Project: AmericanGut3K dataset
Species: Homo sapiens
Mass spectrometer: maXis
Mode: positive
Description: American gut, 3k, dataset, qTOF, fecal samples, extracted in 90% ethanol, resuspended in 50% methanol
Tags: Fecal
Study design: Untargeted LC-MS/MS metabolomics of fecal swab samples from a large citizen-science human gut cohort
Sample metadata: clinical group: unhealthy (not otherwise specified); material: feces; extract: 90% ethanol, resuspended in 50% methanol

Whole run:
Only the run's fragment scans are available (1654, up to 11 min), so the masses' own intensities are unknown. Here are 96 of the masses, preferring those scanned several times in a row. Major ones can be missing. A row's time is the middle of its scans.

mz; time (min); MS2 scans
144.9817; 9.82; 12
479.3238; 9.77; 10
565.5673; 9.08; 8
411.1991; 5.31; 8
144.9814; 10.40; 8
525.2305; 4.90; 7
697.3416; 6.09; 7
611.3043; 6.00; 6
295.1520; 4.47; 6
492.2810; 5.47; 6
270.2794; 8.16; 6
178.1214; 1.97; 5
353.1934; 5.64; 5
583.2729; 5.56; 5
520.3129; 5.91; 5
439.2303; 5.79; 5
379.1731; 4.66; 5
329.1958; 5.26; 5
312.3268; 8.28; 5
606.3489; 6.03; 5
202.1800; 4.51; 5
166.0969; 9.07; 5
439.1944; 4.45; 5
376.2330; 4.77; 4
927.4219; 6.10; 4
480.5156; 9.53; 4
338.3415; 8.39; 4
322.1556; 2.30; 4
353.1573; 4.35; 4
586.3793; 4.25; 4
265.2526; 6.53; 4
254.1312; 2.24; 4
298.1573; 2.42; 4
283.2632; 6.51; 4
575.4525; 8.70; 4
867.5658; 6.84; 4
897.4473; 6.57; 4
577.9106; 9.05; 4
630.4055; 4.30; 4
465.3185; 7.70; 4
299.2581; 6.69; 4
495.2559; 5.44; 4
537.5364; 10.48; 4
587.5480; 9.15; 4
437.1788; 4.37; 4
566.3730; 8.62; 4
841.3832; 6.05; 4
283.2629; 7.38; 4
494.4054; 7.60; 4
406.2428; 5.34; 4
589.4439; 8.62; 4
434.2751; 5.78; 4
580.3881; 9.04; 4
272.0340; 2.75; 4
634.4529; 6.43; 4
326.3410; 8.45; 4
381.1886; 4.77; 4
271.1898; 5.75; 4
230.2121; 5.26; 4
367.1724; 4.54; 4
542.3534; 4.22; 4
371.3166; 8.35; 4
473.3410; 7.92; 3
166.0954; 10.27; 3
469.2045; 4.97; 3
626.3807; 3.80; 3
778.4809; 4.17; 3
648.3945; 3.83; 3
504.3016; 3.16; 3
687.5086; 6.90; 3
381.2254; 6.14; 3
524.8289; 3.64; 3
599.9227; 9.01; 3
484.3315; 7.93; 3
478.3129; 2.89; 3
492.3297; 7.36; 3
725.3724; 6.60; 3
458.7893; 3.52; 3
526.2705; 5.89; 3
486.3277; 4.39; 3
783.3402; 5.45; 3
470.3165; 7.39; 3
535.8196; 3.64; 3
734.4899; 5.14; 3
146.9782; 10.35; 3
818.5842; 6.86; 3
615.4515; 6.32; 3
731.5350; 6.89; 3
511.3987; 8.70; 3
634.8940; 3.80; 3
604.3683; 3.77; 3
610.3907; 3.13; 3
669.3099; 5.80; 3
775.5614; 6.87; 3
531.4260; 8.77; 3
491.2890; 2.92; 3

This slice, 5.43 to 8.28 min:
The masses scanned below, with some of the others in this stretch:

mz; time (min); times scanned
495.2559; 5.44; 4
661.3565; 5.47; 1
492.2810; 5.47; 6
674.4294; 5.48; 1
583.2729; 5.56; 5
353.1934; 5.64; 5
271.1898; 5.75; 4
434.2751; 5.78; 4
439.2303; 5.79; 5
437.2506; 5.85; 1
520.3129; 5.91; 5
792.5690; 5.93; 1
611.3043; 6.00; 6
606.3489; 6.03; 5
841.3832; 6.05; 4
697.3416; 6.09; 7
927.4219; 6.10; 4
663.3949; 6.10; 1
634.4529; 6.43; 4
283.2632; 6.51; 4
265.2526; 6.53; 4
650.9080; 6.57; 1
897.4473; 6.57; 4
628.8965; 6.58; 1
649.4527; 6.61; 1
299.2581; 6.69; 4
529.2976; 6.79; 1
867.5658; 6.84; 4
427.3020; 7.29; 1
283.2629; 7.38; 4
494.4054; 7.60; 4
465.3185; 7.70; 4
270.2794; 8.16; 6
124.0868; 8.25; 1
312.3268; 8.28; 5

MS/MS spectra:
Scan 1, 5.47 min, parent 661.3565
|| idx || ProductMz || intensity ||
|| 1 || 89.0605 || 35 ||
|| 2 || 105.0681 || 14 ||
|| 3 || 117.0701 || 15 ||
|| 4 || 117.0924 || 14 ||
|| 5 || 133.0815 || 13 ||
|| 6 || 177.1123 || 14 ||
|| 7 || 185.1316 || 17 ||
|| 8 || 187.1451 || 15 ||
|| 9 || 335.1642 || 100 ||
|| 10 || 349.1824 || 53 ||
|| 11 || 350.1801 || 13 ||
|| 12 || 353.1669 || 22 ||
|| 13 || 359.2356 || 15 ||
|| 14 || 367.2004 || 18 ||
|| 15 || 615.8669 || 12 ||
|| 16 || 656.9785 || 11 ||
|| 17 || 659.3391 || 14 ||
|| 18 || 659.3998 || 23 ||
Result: Small ions: 117.0701 C9H9+, 89.0605 C4H9O2+. Often a marker: 89.0605 (polyethylene glycol unit); isomers are possible.

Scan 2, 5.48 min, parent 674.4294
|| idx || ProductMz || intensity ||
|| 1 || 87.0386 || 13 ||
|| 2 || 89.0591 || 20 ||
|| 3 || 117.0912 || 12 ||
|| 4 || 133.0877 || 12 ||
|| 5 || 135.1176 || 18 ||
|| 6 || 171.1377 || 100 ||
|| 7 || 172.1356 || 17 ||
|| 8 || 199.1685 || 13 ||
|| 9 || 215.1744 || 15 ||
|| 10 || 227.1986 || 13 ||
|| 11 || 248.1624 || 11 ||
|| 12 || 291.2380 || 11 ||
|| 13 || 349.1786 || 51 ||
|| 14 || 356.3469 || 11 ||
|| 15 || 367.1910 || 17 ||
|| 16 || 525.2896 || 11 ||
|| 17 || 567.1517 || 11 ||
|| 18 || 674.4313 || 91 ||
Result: Best ion formula, uncertain: C31H64NO14+. This scan alone may not settle the call.
Peaks: 89.0591: C4H9O2+; 117.0912: C6H13O2+; 135.1176: C10H15+; 171.1377: C10H19O2+; 199.1685: C12H23O2+; 227.1986: C14H27O2+; 248.1624: C15H22NO2+; 349.1786: C23H25O3+; 367.1910: C23H27O4+

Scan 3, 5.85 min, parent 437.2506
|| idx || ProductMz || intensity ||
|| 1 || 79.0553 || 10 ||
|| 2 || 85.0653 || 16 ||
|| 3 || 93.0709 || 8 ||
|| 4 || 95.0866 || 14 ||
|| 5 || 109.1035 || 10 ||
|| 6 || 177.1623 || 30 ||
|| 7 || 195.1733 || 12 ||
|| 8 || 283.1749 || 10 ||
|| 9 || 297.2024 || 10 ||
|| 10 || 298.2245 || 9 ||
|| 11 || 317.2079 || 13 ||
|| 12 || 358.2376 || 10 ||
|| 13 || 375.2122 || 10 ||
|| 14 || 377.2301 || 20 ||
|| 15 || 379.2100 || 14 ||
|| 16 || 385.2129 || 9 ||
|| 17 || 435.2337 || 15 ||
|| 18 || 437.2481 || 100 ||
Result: Losses from the precursor: C2H4O2 to 377.2301. Small ions: 85.0653 C5H9O+.

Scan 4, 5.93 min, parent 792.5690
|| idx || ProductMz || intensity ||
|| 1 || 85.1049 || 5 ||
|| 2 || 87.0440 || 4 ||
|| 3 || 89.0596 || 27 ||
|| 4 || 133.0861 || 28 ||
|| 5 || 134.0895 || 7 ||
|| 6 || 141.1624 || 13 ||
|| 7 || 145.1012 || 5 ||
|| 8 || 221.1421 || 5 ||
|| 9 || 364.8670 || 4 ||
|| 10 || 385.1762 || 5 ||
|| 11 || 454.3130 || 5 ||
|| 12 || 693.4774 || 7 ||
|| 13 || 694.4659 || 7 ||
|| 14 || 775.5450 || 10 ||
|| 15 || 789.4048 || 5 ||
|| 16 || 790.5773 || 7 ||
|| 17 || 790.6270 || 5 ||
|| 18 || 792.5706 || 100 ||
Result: Small ions: 145.1012 C11H13+, 89.0596 C4H9O2+, 87.0440 C4H7O2+. Often a marker: 89.0596 (polyethylene glycol unit); isomers are possible.

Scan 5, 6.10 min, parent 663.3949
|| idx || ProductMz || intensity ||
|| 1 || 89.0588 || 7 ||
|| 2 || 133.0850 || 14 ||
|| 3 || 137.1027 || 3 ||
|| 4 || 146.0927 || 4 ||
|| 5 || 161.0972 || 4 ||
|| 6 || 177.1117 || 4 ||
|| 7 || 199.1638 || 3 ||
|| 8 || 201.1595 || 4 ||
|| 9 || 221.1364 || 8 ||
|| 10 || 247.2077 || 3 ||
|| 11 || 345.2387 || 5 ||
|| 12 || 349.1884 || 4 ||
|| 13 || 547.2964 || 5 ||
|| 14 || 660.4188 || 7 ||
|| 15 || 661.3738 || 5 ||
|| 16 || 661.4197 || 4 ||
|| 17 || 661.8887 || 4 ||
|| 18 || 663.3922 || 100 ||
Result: Best ion formula, uncertain: C33H59O13+. This scan alone may not settle the call.

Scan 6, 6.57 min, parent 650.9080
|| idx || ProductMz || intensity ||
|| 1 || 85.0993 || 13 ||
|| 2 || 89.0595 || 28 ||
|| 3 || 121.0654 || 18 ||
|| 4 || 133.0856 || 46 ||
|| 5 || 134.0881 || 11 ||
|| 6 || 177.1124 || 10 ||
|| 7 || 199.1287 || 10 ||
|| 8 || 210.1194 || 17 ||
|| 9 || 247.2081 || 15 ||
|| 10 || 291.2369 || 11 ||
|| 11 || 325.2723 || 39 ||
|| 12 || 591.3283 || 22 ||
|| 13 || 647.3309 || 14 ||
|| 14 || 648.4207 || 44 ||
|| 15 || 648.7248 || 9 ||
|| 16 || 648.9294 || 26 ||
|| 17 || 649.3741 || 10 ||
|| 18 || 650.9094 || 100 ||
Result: Small ions: 121.0654 C8H9O+, 89.0595 C4H9O2+. Often a marker: 89.0595 (polyethylene glycol unit); isomers are possible.

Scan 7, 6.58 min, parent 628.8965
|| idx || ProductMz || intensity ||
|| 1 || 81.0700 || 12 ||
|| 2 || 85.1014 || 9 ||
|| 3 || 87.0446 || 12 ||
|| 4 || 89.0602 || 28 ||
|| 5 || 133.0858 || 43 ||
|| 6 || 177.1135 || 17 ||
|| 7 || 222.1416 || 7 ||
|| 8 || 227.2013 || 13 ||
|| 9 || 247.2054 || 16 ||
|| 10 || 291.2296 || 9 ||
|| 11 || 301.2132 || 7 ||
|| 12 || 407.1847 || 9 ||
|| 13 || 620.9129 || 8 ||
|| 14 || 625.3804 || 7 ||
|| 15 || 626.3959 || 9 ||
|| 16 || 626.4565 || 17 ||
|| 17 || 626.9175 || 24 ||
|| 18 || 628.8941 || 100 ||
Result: Small ions: 89.0602 C4H9O2+, 87.0446 C4H7O2+, 85.1014 C6H13+, 81.0700 C6H9+. Often a marker: 89.0602 (polyethylene glycol unit); isomers are possible.

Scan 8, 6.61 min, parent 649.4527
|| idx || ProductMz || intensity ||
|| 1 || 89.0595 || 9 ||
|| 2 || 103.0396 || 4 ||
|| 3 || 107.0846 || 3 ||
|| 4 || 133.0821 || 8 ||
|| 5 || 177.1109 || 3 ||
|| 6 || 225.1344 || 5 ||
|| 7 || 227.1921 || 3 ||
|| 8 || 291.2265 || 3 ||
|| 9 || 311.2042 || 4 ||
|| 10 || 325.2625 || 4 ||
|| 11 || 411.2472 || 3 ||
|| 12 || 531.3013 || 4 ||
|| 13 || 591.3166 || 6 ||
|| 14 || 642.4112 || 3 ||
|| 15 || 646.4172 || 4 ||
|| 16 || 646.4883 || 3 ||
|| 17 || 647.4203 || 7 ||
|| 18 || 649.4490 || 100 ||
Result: Best ion formula, uncertain: C32H66NaO11+. This scan alone may not settle the call.

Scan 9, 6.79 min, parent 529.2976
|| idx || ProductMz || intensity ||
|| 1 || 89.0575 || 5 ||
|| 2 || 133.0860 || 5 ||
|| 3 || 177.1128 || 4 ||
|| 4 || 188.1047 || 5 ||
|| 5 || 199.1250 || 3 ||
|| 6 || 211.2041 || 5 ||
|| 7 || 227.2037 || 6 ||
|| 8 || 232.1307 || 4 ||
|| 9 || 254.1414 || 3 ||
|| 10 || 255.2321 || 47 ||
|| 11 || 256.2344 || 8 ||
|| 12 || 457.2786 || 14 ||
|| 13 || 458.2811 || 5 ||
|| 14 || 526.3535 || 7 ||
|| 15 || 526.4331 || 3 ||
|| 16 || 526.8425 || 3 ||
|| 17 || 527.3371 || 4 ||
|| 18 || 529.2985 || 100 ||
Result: No confident match or formula.

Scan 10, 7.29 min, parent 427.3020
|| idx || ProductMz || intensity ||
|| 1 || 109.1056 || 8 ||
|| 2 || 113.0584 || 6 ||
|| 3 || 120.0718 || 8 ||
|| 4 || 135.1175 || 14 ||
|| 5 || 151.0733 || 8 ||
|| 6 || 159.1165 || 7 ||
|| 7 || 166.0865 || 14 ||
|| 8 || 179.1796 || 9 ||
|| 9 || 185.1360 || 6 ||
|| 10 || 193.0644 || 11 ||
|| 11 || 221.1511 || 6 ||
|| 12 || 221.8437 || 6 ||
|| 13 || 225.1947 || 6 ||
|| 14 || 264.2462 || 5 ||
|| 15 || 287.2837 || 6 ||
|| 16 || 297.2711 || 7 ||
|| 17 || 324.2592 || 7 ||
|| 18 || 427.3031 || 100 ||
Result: Small ions: 159.1165 C12H15+, 135.1175 C10H15+.

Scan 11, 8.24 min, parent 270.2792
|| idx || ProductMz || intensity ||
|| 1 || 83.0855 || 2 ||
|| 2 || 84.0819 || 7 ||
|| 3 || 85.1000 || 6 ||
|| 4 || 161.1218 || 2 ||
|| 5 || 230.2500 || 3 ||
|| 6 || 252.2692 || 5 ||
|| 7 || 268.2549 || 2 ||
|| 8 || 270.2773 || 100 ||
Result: Likely formula C17H35NO ([M+H]+, ion C17H36NO+).

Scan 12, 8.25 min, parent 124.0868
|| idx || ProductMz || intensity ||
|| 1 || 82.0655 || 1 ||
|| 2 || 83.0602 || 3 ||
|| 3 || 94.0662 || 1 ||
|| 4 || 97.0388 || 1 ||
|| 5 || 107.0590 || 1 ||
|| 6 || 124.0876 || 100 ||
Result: Composition C6H10N3+; not identified further. Likely class: Diazines. This scan alone may not settle the call.
Peaks: 82.0655: C5H8N+ (CH2N2 lost); 83.0602: C4H7N2+ (C2H3N lost); 124.0876: precursor

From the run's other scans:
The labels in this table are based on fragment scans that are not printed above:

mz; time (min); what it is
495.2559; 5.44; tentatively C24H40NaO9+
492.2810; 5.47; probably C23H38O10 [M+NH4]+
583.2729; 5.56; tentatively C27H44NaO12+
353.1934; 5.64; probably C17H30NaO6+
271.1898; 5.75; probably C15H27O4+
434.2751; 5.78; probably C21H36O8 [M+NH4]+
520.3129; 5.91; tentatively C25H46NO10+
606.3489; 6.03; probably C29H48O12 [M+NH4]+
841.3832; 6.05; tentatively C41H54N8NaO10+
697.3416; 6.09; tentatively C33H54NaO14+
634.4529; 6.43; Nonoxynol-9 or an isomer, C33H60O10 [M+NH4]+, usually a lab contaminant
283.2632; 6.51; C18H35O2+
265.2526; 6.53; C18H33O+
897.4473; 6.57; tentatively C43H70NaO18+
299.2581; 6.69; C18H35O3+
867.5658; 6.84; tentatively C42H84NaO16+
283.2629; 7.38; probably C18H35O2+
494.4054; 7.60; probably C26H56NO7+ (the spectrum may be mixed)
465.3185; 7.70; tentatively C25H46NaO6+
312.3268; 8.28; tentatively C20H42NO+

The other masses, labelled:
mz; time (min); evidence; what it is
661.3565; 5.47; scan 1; no label
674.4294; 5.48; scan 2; tentatively C31H64NO14+
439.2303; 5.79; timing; probably [M+Na]+ of the molecule that gives 434.2751 (C21H36O8)
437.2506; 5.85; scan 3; no label
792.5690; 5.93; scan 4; no label
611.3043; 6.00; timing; probably [M+Na]+ of the molecule that gives 606.3489 (C29H48O12)
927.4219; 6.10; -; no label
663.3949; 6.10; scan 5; tentatively C33H59O13+
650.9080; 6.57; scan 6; no label
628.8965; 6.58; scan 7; no label
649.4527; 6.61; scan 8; tentatively C32H66NaO11+, in a PEG-type series, so probably a contaminant
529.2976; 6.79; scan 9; no label
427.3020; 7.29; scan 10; no label
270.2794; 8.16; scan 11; probably C17H35NO [M+H]+
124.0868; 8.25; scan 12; probably C6H10N3+

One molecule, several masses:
- At 5.78 min, 2 masses probably come from one molecule, C21H36O8: 434.2751 [M+NH4]+ and 439.2303 [M+Na]+.
- At 6.03 min, 2 masses probably come from one molecule, C29H48O12: 606.3489 [M+NH4]+ and 611.3043 [M+Na]+.